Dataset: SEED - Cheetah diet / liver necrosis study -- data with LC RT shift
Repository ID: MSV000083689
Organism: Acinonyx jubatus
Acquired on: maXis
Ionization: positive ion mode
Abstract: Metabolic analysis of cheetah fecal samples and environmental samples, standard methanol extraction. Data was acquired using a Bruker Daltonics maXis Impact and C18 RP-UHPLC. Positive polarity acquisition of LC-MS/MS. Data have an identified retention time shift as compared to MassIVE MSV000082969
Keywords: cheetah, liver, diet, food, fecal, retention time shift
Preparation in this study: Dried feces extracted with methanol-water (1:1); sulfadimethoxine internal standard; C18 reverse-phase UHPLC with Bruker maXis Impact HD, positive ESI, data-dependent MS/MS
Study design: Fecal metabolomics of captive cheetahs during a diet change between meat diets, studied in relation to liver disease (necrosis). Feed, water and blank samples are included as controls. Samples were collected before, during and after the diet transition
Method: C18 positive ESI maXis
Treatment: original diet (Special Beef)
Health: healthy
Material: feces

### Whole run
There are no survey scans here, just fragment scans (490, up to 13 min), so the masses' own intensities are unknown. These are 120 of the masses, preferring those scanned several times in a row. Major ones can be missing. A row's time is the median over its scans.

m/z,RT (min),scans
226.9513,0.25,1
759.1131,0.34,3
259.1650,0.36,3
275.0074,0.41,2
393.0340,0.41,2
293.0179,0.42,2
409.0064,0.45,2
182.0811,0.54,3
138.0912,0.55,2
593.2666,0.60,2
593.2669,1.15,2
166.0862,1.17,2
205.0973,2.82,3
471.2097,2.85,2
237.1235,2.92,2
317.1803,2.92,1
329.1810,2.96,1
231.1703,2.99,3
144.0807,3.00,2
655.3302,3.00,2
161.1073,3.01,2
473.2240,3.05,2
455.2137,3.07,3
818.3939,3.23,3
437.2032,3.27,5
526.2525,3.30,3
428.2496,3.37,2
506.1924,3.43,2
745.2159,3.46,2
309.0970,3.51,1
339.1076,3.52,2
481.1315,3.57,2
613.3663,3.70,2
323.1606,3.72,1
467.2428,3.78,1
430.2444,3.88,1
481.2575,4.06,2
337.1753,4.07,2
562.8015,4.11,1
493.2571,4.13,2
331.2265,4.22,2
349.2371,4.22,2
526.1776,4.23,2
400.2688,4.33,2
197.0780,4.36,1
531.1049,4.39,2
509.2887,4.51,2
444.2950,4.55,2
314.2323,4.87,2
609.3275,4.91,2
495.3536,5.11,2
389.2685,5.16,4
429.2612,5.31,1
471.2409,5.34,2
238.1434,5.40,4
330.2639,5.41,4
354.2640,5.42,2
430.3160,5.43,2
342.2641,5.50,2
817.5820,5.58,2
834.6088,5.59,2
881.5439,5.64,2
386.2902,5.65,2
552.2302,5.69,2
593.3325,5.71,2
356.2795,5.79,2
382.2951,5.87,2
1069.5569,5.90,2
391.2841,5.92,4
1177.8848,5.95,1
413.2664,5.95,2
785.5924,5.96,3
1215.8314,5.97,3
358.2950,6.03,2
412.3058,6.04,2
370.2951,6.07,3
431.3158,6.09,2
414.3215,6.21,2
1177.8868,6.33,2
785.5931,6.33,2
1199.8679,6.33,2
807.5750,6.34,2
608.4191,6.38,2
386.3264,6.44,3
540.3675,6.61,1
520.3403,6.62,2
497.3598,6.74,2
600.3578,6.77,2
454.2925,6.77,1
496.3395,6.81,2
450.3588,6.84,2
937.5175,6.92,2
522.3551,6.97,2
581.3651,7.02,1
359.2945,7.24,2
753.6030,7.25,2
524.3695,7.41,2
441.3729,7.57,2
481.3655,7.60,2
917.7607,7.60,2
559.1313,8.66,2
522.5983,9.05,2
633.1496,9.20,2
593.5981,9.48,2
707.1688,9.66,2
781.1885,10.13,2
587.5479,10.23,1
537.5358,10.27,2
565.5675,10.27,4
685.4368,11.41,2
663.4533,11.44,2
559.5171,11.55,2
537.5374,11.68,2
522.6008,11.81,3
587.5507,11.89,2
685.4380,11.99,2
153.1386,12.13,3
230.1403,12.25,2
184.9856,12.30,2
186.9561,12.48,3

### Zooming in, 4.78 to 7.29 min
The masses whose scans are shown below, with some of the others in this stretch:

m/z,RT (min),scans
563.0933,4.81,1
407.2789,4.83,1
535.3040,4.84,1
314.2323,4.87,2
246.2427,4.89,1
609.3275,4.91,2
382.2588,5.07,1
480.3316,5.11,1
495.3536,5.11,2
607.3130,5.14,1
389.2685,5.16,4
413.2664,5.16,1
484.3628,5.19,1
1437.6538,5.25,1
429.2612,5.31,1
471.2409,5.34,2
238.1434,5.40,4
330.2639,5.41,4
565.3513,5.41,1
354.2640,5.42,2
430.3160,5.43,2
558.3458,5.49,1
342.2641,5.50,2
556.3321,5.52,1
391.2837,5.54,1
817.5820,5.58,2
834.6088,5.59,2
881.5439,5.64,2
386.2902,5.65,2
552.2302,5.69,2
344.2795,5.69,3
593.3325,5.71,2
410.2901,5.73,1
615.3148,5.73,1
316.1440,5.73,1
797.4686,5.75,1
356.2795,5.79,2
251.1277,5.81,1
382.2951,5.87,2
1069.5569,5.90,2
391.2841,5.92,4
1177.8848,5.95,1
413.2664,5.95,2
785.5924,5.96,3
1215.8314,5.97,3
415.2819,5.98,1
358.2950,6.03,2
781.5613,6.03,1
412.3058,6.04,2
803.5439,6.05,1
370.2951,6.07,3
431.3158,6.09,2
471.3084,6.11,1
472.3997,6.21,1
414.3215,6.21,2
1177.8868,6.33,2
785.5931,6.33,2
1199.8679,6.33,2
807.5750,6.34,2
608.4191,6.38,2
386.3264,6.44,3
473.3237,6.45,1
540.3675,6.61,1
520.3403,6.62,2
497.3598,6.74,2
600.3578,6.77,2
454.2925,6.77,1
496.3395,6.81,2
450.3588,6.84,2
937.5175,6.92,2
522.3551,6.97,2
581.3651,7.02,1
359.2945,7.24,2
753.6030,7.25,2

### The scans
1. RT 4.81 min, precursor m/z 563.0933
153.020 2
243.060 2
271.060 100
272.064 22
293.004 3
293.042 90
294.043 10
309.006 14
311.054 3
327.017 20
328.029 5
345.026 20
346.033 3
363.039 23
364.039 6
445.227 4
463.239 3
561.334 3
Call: Ion formula C30H20NaO10+; adduct and structure open. Class: Isoflavonoids.
Peak formulas, by exact mass:
  271.060 = C15H11O5+
  293.042 = C15H10NaO5+

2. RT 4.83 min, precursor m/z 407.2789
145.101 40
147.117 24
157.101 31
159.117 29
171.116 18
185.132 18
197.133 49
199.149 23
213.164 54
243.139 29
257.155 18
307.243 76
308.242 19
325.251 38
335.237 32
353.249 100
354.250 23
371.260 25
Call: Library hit: 3-alpha-7-beta-12-keto; C24H38O5; [M+H]+; CC(CCC(=O)O)C1CCC2C3C(O)CC4CC(O)CCC4(C)C3CC(=O)C12C.
Peak formulas, by exact mass:
  145.101 = C11H13+
  147.117 = C11H15+
  157.101 = C12H13+
  159.117 = C12H15+
  171.116 = C13H15+
  185.132 = C14H17+
  197.133 = C15H17+
  199.149 = C15H19+
  213.164 = C16H21+
  307.243 = C23H31+
  325.251 = C23H33O+
  335.237 = C24H31O+
  353.249 = C24H33O2+ loss of 3 H2O

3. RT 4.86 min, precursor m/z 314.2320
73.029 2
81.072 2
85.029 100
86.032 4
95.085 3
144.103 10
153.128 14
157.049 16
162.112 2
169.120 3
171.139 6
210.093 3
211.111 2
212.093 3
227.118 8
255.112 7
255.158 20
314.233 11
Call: CAR 10:1, C17H31NO4, [M+H]+; acylcarnitine by its class-specific fragments.
Peak formulas, by exact mass:
  85.029 = C4H5O2+
  144.103 = C7H14NO2+
  153.128 = C10H17O+
  157.049 = C7H9O4+
  255.158 = C14H23O4+ loss of C3H9N
  314.233 = C17H32NO4+ precursor

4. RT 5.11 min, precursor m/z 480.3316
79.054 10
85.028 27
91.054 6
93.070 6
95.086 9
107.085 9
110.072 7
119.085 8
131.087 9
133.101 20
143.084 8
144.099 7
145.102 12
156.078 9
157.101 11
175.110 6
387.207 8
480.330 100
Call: Tentative composition C27H46NO6+.
Peak formulas, by exact mass:
  79.054 = C6H7+
  85.028 = C4H5O2+
  91.054 = C7H7+
  93.070 = C7H9+
  95.086 = C7H11+
  107.085 = C8H11+
  119.085 = C9H11+
  133.101 = C10H13+
  145.102 = C11H13+
  157.101 = C12H13+

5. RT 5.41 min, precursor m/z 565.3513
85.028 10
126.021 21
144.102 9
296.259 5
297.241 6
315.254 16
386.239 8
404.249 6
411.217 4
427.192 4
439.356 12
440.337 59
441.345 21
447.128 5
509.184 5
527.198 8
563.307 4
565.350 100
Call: C27H53N2O8S+; most likely C27H52N2O8S as [M+H]+. No structure assigned. Class: Fatty Acyls.
Ranked candidates for C27H52N2O8S [M+H]+:
  22% C[N+](C)(C)CC(CC(=O)[O-])OC(=O)CCCCCCCCCCCCCCCCC(=O)NCCS(=O)(=O)O (in silico)
  78% not listed
Peak formulas, by exact mass:
  85.028 = C4H5O2+
  144.102 = C7H14NO2+
  296.259 = C18H34NO2+
  297.241 = C18H33O3+
  411.217 = C17H35N2O7S+
  440.337 = C25H46NO5+
  565.350 = C27H53N2O8S+ precursor

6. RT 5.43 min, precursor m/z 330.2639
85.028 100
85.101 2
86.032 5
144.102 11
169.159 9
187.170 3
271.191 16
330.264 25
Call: Level 3: CAR 11:0 | C18H35NO4 | [M+H]+.
Peak formulas, by exact mass:
  85.028 = C4H5O2+
  144.102 = C7H14NO2+
  169.159 = C11H21O+
  271.191 = C15H27O4+ loss of C3H9N
  330.264 = C18H36NO4+ precursor

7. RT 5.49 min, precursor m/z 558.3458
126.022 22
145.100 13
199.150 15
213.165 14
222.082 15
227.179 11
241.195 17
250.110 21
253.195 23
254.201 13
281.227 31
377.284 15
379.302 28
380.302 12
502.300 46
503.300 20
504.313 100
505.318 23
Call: Level 3: related to the [M+H]+ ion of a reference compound, CC(CCC(O)C(C)C(=O)NCCS(=O)(=O)O)C1CCC2C3C(O)CC4CC(O)CCC4(C)C3CC(O)C12C, with -O (-15.9949 Da). 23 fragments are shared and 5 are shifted. Ion C29H52NO7S+, neutral C29H51NO7S. The scaffold is a hypothesis.
Peak formulas, by exact mass:
  126.022 = C2H8NO3S+
  227.179 = C17H23+
  241.195 = C18H25+
  250.110 = C10H20NO4S+
  253.195 = C19H25+
  281.227 = C21H29+
  377.284 = C27H37O+
  379.302 = C24H43OS+
  380.302 = C19H42NO6+
  504.313 = C29H46NO4S+ loss of 3 H2O

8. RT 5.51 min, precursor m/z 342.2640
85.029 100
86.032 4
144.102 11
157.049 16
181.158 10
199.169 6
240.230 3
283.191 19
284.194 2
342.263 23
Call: Lipid: CAR 12:1 (C19H35NO4, [M+H]+).
Peak formulas, by exact mass:
  85.029 = C4H5O2+
  144.102 = C7H14NO2+
  157.049 = C7H9O4+
  181.158 = C12H21O+
  199.169 = C12H23O2+
  283.191 = C16H27O4+ loss of C3H9N
  342.263 = C19H36NO4+ precursor

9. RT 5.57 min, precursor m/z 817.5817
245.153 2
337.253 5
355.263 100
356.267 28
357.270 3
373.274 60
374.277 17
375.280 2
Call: Ion formula C48H81O10+; adduct and structure open. Class: Steroids and steroid derivatives.
Peak formulas, by exact mass:
  337.253 = C24H33O+
  355.263 = C24H35O2+
  373.274 = C24H37O3+

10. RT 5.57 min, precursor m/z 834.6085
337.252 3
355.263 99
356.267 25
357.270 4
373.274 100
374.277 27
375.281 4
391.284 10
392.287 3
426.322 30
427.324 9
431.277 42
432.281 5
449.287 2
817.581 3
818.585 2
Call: Ion formula C48H84NO10+; adduct and structure open.
Peak formulas, by exact mass:
  355.263 = C24H35O2+
  373.274 = C24H37O3+
  391.284 = C24H39O4+
  426.322 = C24H44NO5+
  431.277 = C26H39O5+

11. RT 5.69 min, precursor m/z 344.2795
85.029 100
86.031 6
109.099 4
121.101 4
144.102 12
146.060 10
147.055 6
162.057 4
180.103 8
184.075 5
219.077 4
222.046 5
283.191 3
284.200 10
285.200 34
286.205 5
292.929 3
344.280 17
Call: Ion formula C19H38NO4+; adduct and structure open. Class: Fatty Acyls.
Peak formulas, by exact mass:
  85.029 = C4H5O2+
  144.102 = C7H14NO2+
  180.103 = C10H14NO2+
  344.280 = C19H38NO4+ precursor

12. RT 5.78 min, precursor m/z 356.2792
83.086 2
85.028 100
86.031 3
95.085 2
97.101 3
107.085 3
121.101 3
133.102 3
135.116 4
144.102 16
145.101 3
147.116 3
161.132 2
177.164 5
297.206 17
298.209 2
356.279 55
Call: Lipid: CAR 13:1 (C20H37NO4, [M+H]+).
Peak formulas, by exact mass:
  85.028 = C4H5O2+
  144.102 = C7H14NO2+
  177.164 = C13H21+
  297.206 = C17H29O4+ loss of C3H9N
  356.279 = C20H38NO4+ precursor

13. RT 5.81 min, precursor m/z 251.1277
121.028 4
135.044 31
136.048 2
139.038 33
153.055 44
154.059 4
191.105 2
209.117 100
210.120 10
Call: C14H19O4+; most likely C14H18O4 as [M+H]+. No structure assigned.
Peak formulas, by exact mass:
  135.044 = C8H7O2+
  139.038 = C7H7O3+
  153.055 = C8H9O3+ loss of C6H10O
  209.117 = C12H17O3+ loss of C2H2O

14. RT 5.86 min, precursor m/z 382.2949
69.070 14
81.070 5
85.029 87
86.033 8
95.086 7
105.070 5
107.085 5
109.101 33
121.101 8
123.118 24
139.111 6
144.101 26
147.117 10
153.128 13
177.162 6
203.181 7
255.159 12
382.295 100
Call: Level 3: CAR 15:2 | C22H39NO4 | [M+H]+.
Peak formulas, by exact mass:
  69.070 = C5H9+
  81.070 = C6H9+
  85.029 = C4H5O2+
  95.086 = C7H11+
  105.070 = C8H9+
  107.085 = C8H11+
  109.101 = C8H13+
  121.101 = C9H13+
  123.118 = C9H15+
  139.111 = C9H15O+
  144.101 = C7H14NO2+
  147.117 = C11H15+
  153.128 = C10H17O+
  255.159 = C14H23O4+
  382.295 = C22H40NO4+ precursor

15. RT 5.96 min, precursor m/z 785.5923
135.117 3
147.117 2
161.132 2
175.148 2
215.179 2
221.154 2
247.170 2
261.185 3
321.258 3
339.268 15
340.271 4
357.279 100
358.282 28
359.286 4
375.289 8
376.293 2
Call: Ion formula C48H81O8+; adduct and structure open. Class: Steroids and steroid derivatives.
Peak formulas, by exact mass:
  339.268 = C24H35O+
  357.279 = C24H37O2+
  375.289 = C24H39O3+

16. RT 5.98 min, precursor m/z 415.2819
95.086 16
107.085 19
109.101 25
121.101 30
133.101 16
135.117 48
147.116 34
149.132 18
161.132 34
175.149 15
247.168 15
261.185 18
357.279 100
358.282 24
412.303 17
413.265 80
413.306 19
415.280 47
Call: Deoxycholic acid, CC(CCC(=O)O)C1CCC2C3CCC4CC(O)CCC4(C)C3CC(O)C12C or a close isomer (C24H40O4, [M+Na]+). Class: Steroids and steroid derivatives.
Ranked candidates for C24H40O4 [M+Na]+:
  45% Deoxycholic acid, CC(CCC(=O)O)C1CCC2C3CCC4CC(O)CCC4(C)C3CC(O)C12C
  6% CC(CCC(=O)O)C1CCC2C3CCC4CC(O)CCC4(C)C3C(O)CC12C
  5% ChenoDeoxyCholic acid, CC(CCC(=O)O)C1CCC2C3C(O)CC4CC(O)CCC4(C)C3CCC12C
  3% CC(CCC(=O)O)C1CC(O)C2C3CCC4CC(O)CCC4(C)C3CCC12C
  3% Avideoxycholic acid, CC(CCC(=O)O)C1C(O)CC2C3CCC4CC(O)CCC4(C)C3CCC21C
  38% not listed
Peak formulas, by exact mass:
  95.086 = C7H11+
  107.085 = C8H11+
  109.101 = C8H13+
  121.101 = C9H13+
  133.101 = C10H13+
  135.117 = C10H15+
  147.116 = C11H15+
  149.132 = C11H17+
  161.132 = C12H17+
  175.149 = C13H19+
  247.168 = C16H23O2+
  261.185 = C17H25O2+
  357.279 = C24H37O2+
  415.280 = C24H40NaO4+ precursor

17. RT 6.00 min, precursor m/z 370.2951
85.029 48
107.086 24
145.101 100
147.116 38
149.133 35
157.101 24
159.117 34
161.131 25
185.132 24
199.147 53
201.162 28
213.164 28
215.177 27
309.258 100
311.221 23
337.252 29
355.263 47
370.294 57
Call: Level 3: CAR 14:1 | C21H39NO4 | [M+H]+.
Peak formulas, by exact mass:
  85.029 = C4H5O2+
  107.086 = C8H11+
  145.101 = C11H13+
  147.116 = C11H15+
  149.133 = C11H17+
  157.101 = C12H13+
  159.117 = C12H15+
  185.132 = C14H17+
  199.147 = C15H19+
  311.221 = C18H31O4+ loss of C3H9N
  370.294 = C21H40NO4+ precursor

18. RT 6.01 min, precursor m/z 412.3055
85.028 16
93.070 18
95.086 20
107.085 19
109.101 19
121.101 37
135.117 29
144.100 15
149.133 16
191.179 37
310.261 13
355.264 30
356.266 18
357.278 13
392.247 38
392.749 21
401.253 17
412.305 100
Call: Fragments are those of a acylcarnitine. Mass fits CAR 16:2;O, C23H41NO5, as [M+H]+.
Peak formulas, by exact mass:
  85.028 = C4H5O2+
  93.070 = C7H9+
  95.086 = C7H11+
  107.085 = C8H11+
  109.101 = C8H13+
  121.101 = C9H13+
  135.117 = C10H15+
  149.133 = C11H17+
  191.179 = C14H23+
  412.305 = C23H42NO5+ precursor

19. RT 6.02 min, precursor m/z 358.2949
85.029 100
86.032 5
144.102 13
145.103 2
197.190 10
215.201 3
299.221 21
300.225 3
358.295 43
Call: CAR 13:0, C20H39NO4, [M+H]+; acylcarnitine by its class-specific fragments.
Peak formulas, by exact mass:
  85.029 = C4H5O2+
  144.102 = C7H14NO2+
  197.190 = C13H25O+
  299.221 = C17H31O4+ loss of C3H9N
  358.295 = C20H40NO4+ precursor

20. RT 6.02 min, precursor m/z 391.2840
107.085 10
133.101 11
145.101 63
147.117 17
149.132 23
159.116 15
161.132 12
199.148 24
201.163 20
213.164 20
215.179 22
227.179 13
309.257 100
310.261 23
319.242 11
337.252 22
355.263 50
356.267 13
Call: [M+H]+, C24H38O4, CC(CCC(=O)O)C1CCC2C3CCC4CC(O)CCC4(C)C3CC(=O)C12C, 12-Ketolithocholic acid [level 2].
Peak formulas, by exact mass:
  107.085 = C8H11+
  133.101 = C10H13+
  145.101 = C11H13+
  147.117 = C11H15+
  149.132 = C11H17+
  159.116 = C12H15+
  161.132 = C12H17+
  199.148 = C15H19+
  201.163 = C15H21+
  213.164 = C16H21+
  215.179 = C16H23+
  227.179 = C17H23+
  309.257 = C23H33+
  319.242 = C24H31+
  337.252 = C24H33O+ loss of 3 H2O
  355.263 = C24H35O2+ loss of 2 H2O

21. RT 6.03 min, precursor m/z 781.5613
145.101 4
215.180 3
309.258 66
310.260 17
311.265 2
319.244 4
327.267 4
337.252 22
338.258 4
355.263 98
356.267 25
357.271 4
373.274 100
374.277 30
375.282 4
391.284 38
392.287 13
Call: Ion formula C48H77O8+; adduct and structure open. Class: Steroids and steroid derivatives.
Peak formulas, by exact mass:
  145.101 = C11H13+
  309.258 = C23H33+
  337.252 = C24H33O+
  355.263 = C24H35O2+
  373.274 = C24H37O3+
  391.284 = C24H39O4+

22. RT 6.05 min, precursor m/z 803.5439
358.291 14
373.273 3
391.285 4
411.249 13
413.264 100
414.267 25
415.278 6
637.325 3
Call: Ion formula C48H76NaO8+; adduct and structure open. Class: Steroids and steroid derivatives.
Peak formulas, by exact mass:
  411.249 = C24H36NaO4+
  413.264 = C24H38NaO4+

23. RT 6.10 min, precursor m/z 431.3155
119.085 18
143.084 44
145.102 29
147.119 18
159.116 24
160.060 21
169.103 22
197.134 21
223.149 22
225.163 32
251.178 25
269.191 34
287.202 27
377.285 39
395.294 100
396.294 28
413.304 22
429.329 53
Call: Ion formula C27H43O4+; adduct and structure open. Class: Steroids and steroid derivatives.
Ranked candidates:
  13% CC(CCCC(C)C1CCC2C3C(O)CC4CC(O)C(O)CC4(C)C3CC(O)C12C)C(=O)O as [M+H-2H2O]+
  5% CC1=C(CCC(C)CO)OC2CC3C4CCC5CC(O)CCC5(C)C4CC(=O)C3(C)C12 as [M+H]+
  82% not listed
Peak formulas, by exact mass:
  119.085 = C9H11+
  159.116 = C12H15+
  223.149 = C17H19+
  225.163 = C17H21+
  269.191 = C19H25O+
  287.202 = C19H27O2+
  377.285 = C27H37O+ loss of 3 H2O
  395.294 = C27H39O2+ loss of 2 H2O
  413.304 = C27H41O3+ loss of H2O

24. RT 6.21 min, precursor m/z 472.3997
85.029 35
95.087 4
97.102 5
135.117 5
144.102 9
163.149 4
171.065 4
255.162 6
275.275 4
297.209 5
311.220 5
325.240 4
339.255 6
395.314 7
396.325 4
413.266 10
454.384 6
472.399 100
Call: [M+H]+ of CAR 20:0;O, C27H53NO5 (rule-based lipid annotation).
Peak formulas, by exact mass:
  85.029 = C4H5O2+
  97.102 = C7H13+
  135.117 = C10H15+
  144.102 = C7H14NO2+
  163.149 = C12H19+
  171.065 = C8H11O4+
  395.314 = C24H43O4+
  472.399 = C27H54NO5+ precursor

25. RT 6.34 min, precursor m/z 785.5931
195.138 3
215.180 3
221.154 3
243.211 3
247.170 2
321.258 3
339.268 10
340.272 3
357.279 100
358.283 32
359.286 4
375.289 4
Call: Ion formula C48H81O8+; adduct and structure open. Class: Steroids and steroid derivatives.
Peak formulas, by exact mass:
  339.268 = C24H35O+
  357.279 = C24H37O2+

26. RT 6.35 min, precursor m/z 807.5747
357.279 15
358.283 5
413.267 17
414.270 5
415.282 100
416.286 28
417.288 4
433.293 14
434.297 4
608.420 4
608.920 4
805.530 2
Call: Ion formula C48H80NaO8+; adduct and structure open.
Peak formulas, by exact mass:
  357.279 = C24H37O2+

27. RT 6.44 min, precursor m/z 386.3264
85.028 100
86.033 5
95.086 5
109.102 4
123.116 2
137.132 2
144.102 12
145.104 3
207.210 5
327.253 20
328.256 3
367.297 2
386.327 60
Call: Lipid: CAR 15:0 (C22H43NO4, [M+H]+).
Peak formulas, by exact mass:
  85.028 = C4H5O2+
  95.086 = C7H11+
  109.102 = C8H13+
  144.102 = C7H14NO2+
  207.210 = C15H27+
  327.253 = C19H35O4+ loss of C3H9N
  386.327 = C22H44NO4+ precursor

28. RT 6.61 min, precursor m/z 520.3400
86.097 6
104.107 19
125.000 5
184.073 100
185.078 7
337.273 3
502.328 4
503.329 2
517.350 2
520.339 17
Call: lysophosphatidylcholine; LPC 18:2; C26H50NO7P; [M+H]+.
Peak formulas, by exact mass:
  86.097 = C5H12N+
  104.107 = C5H14NO+
  125.000 = C2H6O4P+
  184.073 = C5H15NO4P+
  502.328 = C26H49NO6P+ loss of H2O
  520.339 = C26H51NO7P+ precursor

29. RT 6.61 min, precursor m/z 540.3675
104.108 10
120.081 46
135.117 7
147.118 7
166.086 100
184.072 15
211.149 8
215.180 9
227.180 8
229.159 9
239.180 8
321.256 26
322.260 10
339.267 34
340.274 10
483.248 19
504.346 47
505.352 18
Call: [M+H]+ of Phe-DCA (C33H49NO5); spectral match. CC(CCC(=O)NC(Cc1ccccc1)C(=O)O)C1CCC2C3CCC4CC(O)CCC4(C)C3CC(O)C12C The isomer Phenylalanine conjugated chenodeoxycholic acid (CC(CCC(=O)NC(Cc1ccccc1)C(=O)O)C1CCC2C3C(O)CC4CC(O)CCC4(C)C3CCC12C) fits about as well.
Peak formulas, by exact mass:
  120.081 = C8H10N+
  135.117 = C10H15+
  147.118 = C11H15+
  166.086 = C9H12NO2+
  211.149 = C16H19+
  215.180 = C16H23+
  227.180 = C17H23+
  229.159 = C16H21O+
  239.180 = C18H23+
  339.267 = C24H35O+
  504.346 = C33H46NO3+ loss of 2 H2O

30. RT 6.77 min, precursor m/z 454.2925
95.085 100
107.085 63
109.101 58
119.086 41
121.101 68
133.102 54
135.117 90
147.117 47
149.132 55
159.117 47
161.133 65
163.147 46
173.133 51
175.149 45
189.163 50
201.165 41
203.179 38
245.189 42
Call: lysophosphatidylethanolamine; LPE 16:0; C21H44NO7P; [M+H]+.
Peak formulas, by exact mass:
  95.085 = C7H11+
  107.085 = C8H11+
  109.101 = C8H13+
  119.086 = C9H11+
  121.101 = C9H13+
  133.102 = C10H13+
  135.117 = C10H15+
  147.117 = C11H15+
  149.132 = C11H17+
  159.117 = C12H15+
  161.133 = C12H17+
  163.147 = C12H19+
  173.133 = C13H17+
  175.149 = C13H19+
  189.163 = C14H21+
  203.179 = C15H23+
  245.189 = C17H25O+

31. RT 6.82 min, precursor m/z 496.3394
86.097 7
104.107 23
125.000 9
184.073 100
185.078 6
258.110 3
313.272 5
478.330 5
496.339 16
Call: Fragments are those of a lysophosphatidylcholine. Mass fits LPC 16:0, C24H50NO7P, as [M+H]+. Branching and the place of the chain on the backbone are not determined.
Peak formulas, by exact mass:
  86.097 = C5H12N+
  104.107 = C5H14NO+
  125.000 = C2H6O4P+
  184.073 = C5H15NO4P+
  313.272 = C19H37O3+
  478.330 = C24H49NO6P+ loss of H2O
  496.339 = C24H51NO7P+ precursor

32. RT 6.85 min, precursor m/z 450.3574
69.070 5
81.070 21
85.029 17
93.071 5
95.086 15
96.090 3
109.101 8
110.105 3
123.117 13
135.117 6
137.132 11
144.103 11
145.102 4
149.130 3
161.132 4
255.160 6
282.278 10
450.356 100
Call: Ion formula C27H48NO4+; adduct and structure open. Class: Prenol lipids.
Peak formulas, by exact mass:
  69.070 = C5H9+
  81.070 = C6H9+
  85.029 = C4H5O2+
  93.071 = C7H9+
  95.086 = C7H11+
  109.101 = C8H13+
  123.117 = C9H15+
  135.117 = C10H15+
  137.132 = C10H17+
  144.103 = C7H14NO2+
  145.102 = C11H13+
  161.132 = C12H17+
  255.160 = C14H23O4+
  282.278 = C18H36NO+
  450.356 = C27H48NO4+ precursor

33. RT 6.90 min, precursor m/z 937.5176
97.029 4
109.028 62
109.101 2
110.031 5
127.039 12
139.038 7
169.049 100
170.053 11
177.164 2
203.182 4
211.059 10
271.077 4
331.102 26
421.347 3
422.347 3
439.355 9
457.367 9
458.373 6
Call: Ion formula C49H77O17+; adduct and structure open. Class: Prenol lipids.
Peak formulas, by exact mass:
  97.029 = C5H5O2+
  109.028 = C6H5O2+
  127.039 = C6H7O3+
  169.049 = C8H9O4+
  211.059 = C10H11O5+
  331.102 = C14H19O9+
  439.355 = C30H47O2+
  457.367 = C30H49O3+

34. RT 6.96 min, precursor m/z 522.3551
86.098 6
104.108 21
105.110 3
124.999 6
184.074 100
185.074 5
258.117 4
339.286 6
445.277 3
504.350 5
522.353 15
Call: [M+H]+ of LPC 18:1, C26H52NO7P (rule-based lipid annotation).
Peak formulas, by exact mass:
  104.108 = C5H14NO+
  124.999 = C2H6O4P+
  184.074 = C5H15NO4P+
  522.353 = C26H53NO7P+ precursor

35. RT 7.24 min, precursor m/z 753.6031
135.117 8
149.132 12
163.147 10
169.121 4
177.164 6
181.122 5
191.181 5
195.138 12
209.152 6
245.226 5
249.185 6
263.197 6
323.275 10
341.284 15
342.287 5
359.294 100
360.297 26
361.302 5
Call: Ion formula C48H81O6+; adduct and structure open. Class: Steroids and steroid derivatives.
Peak formulas, by exact mass:
  135.117 = C10H15+
  149.132 = C11H17+
  163.147 = C12H19+
  177.164 = C13H21+
  181.122 = C11H17O2+
  195.138 = C12H19O2+
  245.226 = C18H29+
  249.185 = C16H25O2+
  341.284 = C24H37O+
  359.294 = C24H39O2+

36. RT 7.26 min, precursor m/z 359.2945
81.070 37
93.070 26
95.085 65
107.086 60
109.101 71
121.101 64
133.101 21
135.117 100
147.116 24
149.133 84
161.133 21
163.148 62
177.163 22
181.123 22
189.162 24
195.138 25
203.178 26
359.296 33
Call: Ion formula C24H39O2+; adduct and structure open. Class: Steroids and steroid derivatives.
Peak formulas, by exact mass:
  81.070 = C6H9+
  93.070 = C7H9+
  95.085 = C7H11+
  107.086 = C8H11+
  109.101 = C8H13+
  121.101 = C9H13+
  133.101 = C10H13+
  135.117 = C10H15+
  147.116 = C11H15+
  149.133 = C11H17+
  161.133 = C12H17+
  163.148 = C12H19+
  177.163 = C13H21+
  181.123 = C11H17O2+
  195.138 = C12H19O2+
  203.178 = C15H23+
  359.296 = C24H39O2+ precursor

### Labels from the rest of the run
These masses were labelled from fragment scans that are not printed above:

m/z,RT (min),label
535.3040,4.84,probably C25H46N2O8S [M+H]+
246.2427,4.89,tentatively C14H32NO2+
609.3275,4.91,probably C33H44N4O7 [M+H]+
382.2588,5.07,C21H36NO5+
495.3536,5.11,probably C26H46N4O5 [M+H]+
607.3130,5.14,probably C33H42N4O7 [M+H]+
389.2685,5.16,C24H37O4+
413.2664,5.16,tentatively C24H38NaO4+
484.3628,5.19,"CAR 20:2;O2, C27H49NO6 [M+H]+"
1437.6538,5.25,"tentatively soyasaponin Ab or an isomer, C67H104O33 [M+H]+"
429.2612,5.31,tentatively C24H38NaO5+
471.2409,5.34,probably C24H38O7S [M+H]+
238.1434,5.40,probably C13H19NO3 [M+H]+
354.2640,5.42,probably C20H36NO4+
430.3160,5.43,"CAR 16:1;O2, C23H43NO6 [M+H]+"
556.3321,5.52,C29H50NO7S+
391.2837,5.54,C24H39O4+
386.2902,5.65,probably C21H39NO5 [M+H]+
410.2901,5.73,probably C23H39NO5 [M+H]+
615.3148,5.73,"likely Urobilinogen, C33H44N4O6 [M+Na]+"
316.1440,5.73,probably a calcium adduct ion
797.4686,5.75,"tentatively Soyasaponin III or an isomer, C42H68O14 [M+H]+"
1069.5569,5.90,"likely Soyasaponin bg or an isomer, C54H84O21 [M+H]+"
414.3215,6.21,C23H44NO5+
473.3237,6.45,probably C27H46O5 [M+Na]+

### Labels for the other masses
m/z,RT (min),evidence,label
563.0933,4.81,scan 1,C30H20NaO10+
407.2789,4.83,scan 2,"putatively 3-alpha-7-beta-12-keto, C24H38O5 [M+H]+"
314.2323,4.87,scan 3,"CAR 10:1, C17H31NO4 [M+H]+"
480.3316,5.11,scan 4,tentatively C27H46NO6+
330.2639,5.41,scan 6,"CAR 11:0, C18H35NO4 [M+H]+"
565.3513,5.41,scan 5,probably C27H52N2O8S [M+H]+
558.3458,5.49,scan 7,probably C29H51NO7S [M+H]+
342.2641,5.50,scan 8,"CAR 12:1, C19H35NO4 [M+H]+"
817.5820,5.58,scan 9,C48H81O10+
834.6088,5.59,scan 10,C48H84NO10+
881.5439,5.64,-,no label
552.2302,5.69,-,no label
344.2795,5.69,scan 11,C19H38NO4+
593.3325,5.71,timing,probably [M+H]+ of the molecule that gives 615.3148 (likely Urobilinogen)
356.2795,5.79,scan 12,"CAR 13:1, C20H37NO4 [M+H]+"
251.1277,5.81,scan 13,probably C14H18O4 [M+H]+
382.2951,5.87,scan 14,"CAR 15:2, C22H39NO4 [M+H]+"
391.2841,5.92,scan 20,"putatively 12-Ketolithocholic acid, C24H38O4 [M+H]+"
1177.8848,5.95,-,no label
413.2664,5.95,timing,probably [M+Na]+ of the molecule that gives 391.2841 (putatively 12-Ketolithocholic acid)
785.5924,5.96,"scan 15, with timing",probably [2M+H]+ of the molecule that gives 415.2819 (Deoxycholic acid or an isomer)
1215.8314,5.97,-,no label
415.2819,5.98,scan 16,"Deoxycholic acid or an isomer, C24H40O4 [M+Na]+"
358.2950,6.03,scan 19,"CAR 13:0, C20H39NO4 [M+H]+"
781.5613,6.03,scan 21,C48H77O8+
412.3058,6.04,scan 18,"CAR 16:2;O, C23H41NO5 [M+H]+"
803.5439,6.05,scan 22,C48H76NaO8+
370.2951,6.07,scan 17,"CAR 14:1, C21H39NO4 [M+H]+"
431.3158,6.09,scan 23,C27H43O4+
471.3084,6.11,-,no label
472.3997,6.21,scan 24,"CAR 20:0;O, C27H53NO5 [M+H]+"
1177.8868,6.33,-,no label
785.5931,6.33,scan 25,C48H81O8+
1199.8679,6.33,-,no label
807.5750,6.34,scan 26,C48H80NaO8+
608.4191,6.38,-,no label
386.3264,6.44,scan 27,"CAR 15:0, C22H43NO4 [M+H]+"
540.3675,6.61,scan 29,"putatively Phe-DCA or an isomer, C33H49NO5 [M+H]+"
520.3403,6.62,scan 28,"LPC 18:2, C26H50NO7P [M+H]+"
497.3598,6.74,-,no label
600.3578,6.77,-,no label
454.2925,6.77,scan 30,"LPE 16:0, C21H44NO7P [M+H]+"
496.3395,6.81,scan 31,"LPC 16:0, C24H50NO7P [M+H]+"
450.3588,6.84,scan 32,C27H48NO4+
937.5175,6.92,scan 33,C49H77O17+
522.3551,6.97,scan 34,"LPC 18:1, C26H52NO7P [M+H]+"
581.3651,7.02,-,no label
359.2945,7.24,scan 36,C24H39O2+
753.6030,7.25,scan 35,C48H81O6+

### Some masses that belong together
- At 5.73 min, 2 masses probably come from one molecule, likely Urobilinogen (C33H44N4O6): 615.3148 [M+Na]+ and 593.3325 [M+H]+.
- At 5.92 min, 2 masses probably come from one molecule, putatively 12-Ketolithocholic acid (C24H38O4): 391.2841 [M+H]+ and 413.2664 [M+Na]+.
- At 5.98 min, 2 masses probably come from one molecule, Deoxycholic acid or an isomer (C24H40O4): 415.2819 [M+Na]+ and 785.5924 [2M+H]+.